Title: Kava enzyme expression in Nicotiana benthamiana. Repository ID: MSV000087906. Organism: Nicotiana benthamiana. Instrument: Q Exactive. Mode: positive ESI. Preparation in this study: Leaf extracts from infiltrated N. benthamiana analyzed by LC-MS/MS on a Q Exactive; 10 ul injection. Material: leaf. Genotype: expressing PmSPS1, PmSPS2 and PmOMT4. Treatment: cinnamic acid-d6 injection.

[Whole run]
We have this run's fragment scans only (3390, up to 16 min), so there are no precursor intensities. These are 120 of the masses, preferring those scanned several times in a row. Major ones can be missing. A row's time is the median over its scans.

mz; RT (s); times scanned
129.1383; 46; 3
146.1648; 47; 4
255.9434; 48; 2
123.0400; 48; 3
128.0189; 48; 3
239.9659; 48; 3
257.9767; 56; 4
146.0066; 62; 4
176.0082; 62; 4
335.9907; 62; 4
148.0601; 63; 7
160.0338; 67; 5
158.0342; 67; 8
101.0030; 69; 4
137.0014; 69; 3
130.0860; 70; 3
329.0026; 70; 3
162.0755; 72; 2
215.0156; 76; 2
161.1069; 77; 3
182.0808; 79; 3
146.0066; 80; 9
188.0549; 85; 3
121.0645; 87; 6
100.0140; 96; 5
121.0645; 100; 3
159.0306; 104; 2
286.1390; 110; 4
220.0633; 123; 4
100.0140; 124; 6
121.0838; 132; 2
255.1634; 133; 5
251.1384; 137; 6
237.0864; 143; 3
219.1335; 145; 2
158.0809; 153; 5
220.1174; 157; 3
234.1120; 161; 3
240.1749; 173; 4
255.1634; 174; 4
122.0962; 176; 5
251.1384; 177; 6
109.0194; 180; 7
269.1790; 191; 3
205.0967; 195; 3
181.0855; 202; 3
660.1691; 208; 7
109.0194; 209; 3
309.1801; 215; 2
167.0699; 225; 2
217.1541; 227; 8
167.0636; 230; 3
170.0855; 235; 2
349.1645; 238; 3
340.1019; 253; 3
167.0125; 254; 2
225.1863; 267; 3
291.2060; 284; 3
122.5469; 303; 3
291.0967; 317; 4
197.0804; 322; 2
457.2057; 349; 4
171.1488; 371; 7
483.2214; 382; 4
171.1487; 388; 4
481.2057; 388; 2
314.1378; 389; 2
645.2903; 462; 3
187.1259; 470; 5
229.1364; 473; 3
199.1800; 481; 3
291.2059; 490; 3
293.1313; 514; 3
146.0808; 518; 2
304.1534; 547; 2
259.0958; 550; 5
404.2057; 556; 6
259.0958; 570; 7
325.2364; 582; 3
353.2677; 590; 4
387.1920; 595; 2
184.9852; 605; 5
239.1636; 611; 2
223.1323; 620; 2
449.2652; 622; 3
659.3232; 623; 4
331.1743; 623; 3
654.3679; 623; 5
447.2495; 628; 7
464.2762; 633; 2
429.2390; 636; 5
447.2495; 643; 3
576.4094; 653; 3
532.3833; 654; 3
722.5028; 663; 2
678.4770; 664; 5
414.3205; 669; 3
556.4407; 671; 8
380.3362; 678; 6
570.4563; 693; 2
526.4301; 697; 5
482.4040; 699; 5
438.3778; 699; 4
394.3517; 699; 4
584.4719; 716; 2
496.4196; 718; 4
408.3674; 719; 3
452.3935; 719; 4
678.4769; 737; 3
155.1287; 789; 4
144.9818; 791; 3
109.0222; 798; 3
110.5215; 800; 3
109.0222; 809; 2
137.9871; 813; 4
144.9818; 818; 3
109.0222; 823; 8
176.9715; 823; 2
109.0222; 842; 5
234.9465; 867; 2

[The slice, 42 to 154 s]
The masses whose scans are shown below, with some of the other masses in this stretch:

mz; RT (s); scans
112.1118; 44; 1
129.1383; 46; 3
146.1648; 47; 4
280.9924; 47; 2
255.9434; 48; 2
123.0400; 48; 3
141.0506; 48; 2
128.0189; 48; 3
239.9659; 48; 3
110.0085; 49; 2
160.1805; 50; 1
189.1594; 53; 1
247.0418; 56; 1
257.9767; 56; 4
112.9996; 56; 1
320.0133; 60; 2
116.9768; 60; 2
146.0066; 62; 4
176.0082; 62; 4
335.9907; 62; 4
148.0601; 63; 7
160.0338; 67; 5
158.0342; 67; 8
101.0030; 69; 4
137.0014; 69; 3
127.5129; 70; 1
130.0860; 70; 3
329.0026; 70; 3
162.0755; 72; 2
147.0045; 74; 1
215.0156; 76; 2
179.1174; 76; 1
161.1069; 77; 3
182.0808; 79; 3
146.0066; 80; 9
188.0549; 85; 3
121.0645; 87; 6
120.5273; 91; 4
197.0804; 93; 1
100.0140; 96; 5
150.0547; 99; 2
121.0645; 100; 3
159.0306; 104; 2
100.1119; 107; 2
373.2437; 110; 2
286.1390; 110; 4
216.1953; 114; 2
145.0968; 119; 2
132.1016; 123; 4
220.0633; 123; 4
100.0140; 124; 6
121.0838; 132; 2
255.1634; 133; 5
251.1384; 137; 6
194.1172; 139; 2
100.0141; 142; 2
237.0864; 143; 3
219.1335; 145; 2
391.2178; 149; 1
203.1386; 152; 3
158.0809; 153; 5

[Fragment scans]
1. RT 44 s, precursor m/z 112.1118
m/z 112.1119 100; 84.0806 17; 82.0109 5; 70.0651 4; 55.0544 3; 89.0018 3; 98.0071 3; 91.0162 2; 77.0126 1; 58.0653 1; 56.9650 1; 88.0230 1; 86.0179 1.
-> Composition C7H14N+; not identified further. May be an in-source fragment. Confidence 1.00.

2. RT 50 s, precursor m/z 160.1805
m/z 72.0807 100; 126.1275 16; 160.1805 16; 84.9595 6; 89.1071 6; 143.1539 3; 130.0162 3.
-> Composition C8H22N3+; not identified further. Confidence 1.00.

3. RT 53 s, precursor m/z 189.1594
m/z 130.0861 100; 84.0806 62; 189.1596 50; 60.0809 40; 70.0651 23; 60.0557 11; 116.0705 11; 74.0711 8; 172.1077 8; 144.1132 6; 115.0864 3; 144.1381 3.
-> Composition C9H21N2O2+; not identified further. Confidence 1.00.

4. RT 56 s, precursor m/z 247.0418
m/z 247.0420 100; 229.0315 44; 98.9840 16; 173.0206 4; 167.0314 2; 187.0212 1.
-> Likely formula C7H12O8 ([M+Na]+, ion C7H12NaO8+). Confidence 0.98.
Ranked candidates for C7H12O8 [M+Na]+:
  2,3,4,5,6-pentahydroxy-7-oxoheptanoic acid, O=CC(O)C(O)C(O)C(O)C(O)C(=O)O (8%)
  2,3-dihydroxy-3-(3,4,5-trihydroxyoxolan-2-yl)propanoic acid, O=C(O)C(O)C(O)C1OC(O)C(O)C1O (7%)
  2,3,4,5-tetrahydroxyheptanedioic acid, O=C(O)CC(O)C(O)C(O)C(O)C(=O)O (4%)
  something else (81%)

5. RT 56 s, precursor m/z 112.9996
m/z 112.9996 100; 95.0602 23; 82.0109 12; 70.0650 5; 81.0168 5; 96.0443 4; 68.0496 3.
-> Unknown.

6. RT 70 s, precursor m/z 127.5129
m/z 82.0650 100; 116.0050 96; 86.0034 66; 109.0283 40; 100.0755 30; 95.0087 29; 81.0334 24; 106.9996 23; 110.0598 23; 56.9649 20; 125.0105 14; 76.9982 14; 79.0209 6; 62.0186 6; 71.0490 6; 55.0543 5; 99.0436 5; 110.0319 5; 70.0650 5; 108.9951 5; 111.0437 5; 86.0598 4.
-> Unassigned.

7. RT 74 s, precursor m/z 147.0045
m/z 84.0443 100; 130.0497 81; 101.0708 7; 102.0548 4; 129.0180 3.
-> Unknown.

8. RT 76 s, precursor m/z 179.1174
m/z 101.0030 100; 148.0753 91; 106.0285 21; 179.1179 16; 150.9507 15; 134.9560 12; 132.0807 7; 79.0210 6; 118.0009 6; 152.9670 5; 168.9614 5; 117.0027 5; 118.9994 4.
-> Best ion formula, uncertain: C10H15N2O+.

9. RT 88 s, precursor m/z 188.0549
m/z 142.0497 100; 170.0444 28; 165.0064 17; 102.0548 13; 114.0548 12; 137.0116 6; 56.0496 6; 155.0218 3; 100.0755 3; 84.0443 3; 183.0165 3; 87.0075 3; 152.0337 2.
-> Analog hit: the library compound | CC(NC(C(=O)O)C(C)O)C(=O)O | [M+H]+ | delta -4.0313 | -H4. (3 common, 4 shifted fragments) That gives C7H9NO5 ([M+H]+). Treat the relationship as a lead only.

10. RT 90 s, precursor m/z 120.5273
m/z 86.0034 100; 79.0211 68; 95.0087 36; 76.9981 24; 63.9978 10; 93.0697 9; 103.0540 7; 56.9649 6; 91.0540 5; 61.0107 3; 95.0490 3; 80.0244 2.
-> Unassigned.

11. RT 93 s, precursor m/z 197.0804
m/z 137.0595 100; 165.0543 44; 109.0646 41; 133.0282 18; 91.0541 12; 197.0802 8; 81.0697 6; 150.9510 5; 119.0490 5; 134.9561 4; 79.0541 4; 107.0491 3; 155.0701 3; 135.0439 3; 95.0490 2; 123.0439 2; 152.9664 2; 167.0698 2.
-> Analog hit: 2,6-Dimethoxy-4-methylphenol | COc1cc(C)cc(OC)c1O | [M+H]+ | delta +27.9949 | +CO. 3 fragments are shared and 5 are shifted. Ion C10H13O4+, neutral C10H12O4. The link is tentative.

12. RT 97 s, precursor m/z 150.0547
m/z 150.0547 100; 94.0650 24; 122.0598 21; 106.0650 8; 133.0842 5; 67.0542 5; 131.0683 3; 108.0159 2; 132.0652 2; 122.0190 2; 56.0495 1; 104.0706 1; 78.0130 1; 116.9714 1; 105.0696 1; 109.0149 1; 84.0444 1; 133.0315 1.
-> Composition C8H8NO2+; not identified further. Confidence 1.00.
Ranked candidates for C8H9NO3 [M+H-H2O]+:
  Pyridoxal, Cc1ncc(CO)c(C=O)c1O (46%)
  something else (54%)

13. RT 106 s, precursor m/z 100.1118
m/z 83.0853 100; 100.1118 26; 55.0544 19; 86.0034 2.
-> Composition C6H14N+; not identified further. Confidence 1.00.

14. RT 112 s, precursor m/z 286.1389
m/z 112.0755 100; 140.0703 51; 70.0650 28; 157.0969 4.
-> Likely formula C12H19N3O5 ([M+H]+, ion C12H20N3O5+). Confidence 1.00.
Ranked candidates for C12H19N3O5 [M+H]+:
  CC(=O)N1CCCC1C(=O)NC(CCC(N)=O)C(=O)O (in silico) (15%)
  something else (85%)

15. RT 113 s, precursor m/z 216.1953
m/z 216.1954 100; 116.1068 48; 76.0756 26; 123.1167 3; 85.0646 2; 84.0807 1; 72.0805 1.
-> Composition C12H26NO2+; not identified further. Confidence 1.00.

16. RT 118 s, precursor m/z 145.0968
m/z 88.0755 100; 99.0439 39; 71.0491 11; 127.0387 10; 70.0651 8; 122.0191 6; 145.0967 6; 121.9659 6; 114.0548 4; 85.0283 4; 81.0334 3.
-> Likely formula C6H12N2O2 ([M+H]+, ion C6H13N2O2+). Confidence 0.99.
Ranked candidates for C6H12N2O2 [M+H]+:
  N-methylmorpholine-4-carboxamide, CNC(=O)N1CCOCC1 (47%)
  something else (53%)

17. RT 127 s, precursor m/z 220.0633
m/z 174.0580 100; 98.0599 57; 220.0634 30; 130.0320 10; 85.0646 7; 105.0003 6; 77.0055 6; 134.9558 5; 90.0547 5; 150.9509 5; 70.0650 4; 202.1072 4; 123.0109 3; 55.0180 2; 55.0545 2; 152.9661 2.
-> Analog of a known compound (CC12CCC(=O)N1C(C(=O)O)CS2); mass difference +18.0106, +H2O. (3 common, 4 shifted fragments) Ion formula C8H14NO4S+. The link is tentative.

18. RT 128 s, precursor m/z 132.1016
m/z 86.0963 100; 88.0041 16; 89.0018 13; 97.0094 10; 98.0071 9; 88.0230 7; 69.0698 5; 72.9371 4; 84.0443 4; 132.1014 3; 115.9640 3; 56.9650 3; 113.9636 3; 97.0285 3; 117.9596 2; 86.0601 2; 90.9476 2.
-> Likely formula C6H13NO2 ([M+H]+, ion C6H14NO2+). Confidence 0.98. Class: Carboxylic acids and derivatives.
Ranked candidates for C6H13NO2 [M+H]+:
  Leucine, CC(C)CC(N)C(=O)O (13%)
  Isoleucine, CCC(C)C(N)C(=O)O (6%)
  Norleucine, CCCCC(N)C(=O)O (4%)
  something else (77%)

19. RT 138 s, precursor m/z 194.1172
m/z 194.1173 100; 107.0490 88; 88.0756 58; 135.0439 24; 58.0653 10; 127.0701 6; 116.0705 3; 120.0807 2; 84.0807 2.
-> Composition C11H16NO2+; not identified further. Confidence 0.99.
Ranked candidates for C11H15NO2 [M+H]+:
  3-(4-hydroxyphenyl)-N,N-dimethylpropanamide, CN(C)C(=O)CCc1ccc(O)cc1 (12%)
  2-(morpholin-4-ylmethyl)phenol, Oc1ccccc1CN1CCOCC1 (5%)
  N-[(2-hydroxyphenyl)methyl]butanamide, CCCC(=O)NCc1ccccc1O (5%)
  N-[(2-hydroxyphenyl)methyl]-2-methylpropanamide, CC(C)C(=O)NCc1ccccc1O (4%)
  something else (74%)

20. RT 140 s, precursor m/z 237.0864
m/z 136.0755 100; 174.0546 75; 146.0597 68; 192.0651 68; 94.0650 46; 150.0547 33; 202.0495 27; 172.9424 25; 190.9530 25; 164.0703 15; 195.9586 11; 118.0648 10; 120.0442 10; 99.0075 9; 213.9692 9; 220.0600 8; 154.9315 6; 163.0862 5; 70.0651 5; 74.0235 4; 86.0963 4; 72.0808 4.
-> [M+H]+, C11H12N2O4, C(=O)(CC(N)C(=O)O)c1ccccc1NC=O, Formylkynurenine [level 2] A positional isomer or stereoisomer could give the same spectrum.

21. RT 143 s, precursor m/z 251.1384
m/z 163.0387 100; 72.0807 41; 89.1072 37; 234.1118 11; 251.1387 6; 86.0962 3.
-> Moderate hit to Caffeoyl putrescin, NCCCCNC(=O)C=Cc1ccc(O)c(O)c1; C13H18N2O3 as [M+H]+. The formula is firmer than the structure.

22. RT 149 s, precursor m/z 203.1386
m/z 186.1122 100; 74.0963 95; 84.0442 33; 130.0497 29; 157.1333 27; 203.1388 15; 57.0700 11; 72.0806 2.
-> Likely formula C9H18N2O3 ([M+H]+, ion C9H19N2O3+). Confidence 0.99.
Ranked candidates for C9H18N2O3 [M+H]+:
  2-amino-5-(butylamino)-5-oxopentanoic acid, CCCCNC(=O)CCC(N)C(=O)O (5%)
  2-amino-5-(2-methylpropylamino)-5-oxopentanoic acid, CC(C)CNC(=O)CCC(N)C(=O)O (in silico) (5%)
  something else (90%)

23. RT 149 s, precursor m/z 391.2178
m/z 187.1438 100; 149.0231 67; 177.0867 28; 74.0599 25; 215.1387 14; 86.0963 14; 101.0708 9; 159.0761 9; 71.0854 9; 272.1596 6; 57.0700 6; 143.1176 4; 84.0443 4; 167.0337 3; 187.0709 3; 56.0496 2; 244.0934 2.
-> Likely formula C16H30N4O7 ([M+H]+, ion C16H31N4O7+). Confidence 1.00.

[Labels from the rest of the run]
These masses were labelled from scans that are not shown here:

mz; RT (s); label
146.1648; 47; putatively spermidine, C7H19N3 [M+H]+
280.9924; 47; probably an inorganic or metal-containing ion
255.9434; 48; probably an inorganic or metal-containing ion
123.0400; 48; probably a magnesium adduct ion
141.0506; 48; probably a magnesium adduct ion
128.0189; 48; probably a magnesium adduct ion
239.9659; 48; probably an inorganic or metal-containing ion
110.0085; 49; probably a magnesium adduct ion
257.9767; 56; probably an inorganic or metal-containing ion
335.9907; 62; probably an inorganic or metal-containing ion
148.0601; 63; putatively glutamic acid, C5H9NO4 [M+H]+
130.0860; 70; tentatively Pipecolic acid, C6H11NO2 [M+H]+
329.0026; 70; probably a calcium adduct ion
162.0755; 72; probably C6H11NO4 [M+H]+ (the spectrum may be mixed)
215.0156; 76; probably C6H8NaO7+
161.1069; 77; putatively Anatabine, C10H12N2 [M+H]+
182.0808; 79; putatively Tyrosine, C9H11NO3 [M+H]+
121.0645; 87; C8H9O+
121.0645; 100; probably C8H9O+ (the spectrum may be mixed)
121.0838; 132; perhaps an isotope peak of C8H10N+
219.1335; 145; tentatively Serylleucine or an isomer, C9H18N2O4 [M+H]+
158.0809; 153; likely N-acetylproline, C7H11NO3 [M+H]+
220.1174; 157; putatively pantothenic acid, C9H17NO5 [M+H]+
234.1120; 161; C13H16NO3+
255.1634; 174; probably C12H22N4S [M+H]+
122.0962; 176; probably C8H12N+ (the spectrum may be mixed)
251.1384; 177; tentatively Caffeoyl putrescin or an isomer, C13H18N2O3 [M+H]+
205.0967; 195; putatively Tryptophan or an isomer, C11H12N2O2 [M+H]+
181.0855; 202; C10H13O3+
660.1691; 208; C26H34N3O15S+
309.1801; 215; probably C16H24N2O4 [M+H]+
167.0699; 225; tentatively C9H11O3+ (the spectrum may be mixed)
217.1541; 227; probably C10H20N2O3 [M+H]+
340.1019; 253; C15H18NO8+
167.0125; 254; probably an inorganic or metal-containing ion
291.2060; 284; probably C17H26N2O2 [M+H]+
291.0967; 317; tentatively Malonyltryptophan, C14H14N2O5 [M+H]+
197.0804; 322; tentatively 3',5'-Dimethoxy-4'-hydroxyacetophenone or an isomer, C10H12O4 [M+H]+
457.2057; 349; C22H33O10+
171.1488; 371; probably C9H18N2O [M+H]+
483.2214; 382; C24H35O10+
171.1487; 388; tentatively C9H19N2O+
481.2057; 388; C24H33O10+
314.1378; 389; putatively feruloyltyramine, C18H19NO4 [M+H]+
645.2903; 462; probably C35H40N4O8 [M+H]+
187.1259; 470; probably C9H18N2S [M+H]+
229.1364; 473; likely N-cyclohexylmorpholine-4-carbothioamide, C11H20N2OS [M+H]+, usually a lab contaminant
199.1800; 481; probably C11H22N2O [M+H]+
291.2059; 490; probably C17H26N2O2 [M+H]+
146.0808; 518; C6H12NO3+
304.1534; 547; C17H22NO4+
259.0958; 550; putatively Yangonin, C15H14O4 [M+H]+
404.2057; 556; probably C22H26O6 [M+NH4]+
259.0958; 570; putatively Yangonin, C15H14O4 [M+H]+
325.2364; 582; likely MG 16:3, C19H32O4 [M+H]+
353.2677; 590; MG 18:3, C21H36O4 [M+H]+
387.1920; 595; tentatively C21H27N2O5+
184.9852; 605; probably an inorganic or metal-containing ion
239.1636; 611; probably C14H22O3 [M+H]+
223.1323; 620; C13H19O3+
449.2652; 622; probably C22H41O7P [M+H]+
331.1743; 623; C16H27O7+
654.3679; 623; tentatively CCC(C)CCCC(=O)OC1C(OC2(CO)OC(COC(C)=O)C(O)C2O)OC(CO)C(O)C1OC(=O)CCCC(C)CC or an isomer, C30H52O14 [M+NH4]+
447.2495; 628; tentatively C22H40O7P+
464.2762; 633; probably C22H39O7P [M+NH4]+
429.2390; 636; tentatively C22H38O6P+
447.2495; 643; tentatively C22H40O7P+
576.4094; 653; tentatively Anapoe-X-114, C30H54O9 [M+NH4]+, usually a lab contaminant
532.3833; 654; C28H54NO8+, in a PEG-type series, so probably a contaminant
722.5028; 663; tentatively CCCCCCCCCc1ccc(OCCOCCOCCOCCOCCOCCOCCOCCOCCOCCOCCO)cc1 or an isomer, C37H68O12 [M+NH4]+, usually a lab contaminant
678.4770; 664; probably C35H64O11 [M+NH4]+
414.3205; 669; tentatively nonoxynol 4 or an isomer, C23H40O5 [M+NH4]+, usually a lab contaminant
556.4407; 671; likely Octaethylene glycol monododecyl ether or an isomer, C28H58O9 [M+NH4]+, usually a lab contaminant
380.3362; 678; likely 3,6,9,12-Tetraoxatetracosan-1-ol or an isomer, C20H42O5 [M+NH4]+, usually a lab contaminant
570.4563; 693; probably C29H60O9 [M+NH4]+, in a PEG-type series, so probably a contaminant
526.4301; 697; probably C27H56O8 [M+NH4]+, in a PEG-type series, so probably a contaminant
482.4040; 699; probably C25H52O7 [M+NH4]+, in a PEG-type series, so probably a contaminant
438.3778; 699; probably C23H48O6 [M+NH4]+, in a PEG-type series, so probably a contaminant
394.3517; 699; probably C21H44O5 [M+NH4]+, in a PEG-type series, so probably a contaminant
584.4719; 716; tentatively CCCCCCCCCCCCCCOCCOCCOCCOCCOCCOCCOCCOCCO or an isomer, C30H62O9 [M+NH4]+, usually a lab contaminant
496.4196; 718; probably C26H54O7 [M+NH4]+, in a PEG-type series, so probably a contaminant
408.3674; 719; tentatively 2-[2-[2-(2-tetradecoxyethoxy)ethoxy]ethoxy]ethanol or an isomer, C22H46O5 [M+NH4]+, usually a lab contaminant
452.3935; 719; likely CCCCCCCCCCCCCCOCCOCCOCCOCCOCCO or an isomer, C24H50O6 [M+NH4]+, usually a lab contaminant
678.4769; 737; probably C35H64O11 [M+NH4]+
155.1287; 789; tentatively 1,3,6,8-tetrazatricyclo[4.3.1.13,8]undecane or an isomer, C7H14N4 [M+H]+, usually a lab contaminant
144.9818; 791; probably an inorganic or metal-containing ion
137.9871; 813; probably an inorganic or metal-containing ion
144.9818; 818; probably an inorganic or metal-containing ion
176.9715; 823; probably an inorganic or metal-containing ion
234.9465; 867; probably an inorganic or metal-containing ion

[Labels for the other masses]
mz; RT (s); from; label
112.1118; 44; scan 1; C7H14N+
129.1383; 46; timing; probably [M+H-NH3]+ of the molecule that gives 146.1648 (putatively spermidine)
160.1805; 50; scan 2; C8H22N3+
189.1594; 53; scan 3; C9H21N2O2+
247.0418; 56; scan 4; probably C7H12O8 [M+Na]+
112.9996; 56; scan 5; unknown
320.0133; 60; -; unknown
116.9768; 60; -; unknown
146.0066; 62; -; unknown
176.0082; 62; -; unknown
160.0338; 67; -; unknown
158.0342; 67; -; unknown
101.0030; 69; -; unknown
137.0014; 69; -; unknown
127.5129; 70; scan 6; unknown
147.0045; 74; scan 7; unknown
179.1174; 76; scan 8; tentatively C10H15N2O+
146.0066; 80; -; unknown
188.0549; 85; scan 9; probably C7H9NO5 [M+H]+
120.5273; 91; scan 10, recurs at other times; unknown (perhaps background, or a peak's tail)
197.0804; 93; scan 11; probably C10H12O4 [M+H]+
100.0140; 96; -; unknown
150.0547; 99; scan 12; C8H8NO2+
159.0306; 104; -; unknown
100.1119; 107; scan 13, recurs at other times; C6H14N+ (perhaps background, or a peak's tail)
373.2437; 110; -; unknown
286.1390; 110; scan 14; probably C12H19N3O5 [M+H]+
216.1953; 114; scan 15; C12H26NO2+
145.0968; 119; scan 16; probably C6H12N2O2 [M+H]+
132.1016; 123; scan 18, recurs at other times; probably C6H13NO2 [M+H]+ (perhaps background, or a peak's tail)
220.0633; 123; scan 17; C8H14NO4S+
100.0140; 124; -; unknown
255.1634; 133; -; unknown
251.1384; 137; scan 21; tentatively Caffeoyl putrescin or an isomer, C13H18N2O3 [M+H]+
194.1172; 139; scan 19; C11H16NO2+
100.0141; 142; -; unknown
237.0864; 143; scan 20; putatively Formylkynurenine, C11H12N2O4 [M+H]+
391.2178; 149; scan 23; probably C16H30N4O7 [M+H]+
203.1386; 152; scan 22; probably C9H18N2O3 [M+H]+
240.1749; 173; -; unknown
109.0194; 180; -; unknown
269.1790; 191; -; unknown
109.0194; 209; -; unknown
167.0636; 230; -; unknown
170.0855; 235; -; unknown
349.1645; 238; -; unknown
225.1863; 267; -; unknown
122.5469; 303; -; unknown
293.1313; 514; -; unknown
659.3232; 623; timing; probably [M+Na]+ of the molecule that gives 654.3679 (C30H52O14)
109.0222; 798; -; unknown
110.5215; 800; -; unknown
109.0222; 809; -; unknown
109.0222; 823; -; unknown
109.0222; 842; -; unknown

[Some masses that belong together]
- At 47 s, 2 masses probably come from one molecule, putatively spermidine (C7H19N3): 146.1648 [M+H]+ and 129.1383 [M+H-NH3]+.
- At 623 s, 2 masses probably come from one molecule, tentatively CCC(C)CCCC(=O)OC1C(OC2(CO)OC(COC(C)=O)C(O)C2O)OC(CO)C(O)C1OC(=O)CCCC(C)CC or an isomer (C30H52O14): 654.3679 [M+NH4]+ and 659.3232 [M+Na]+.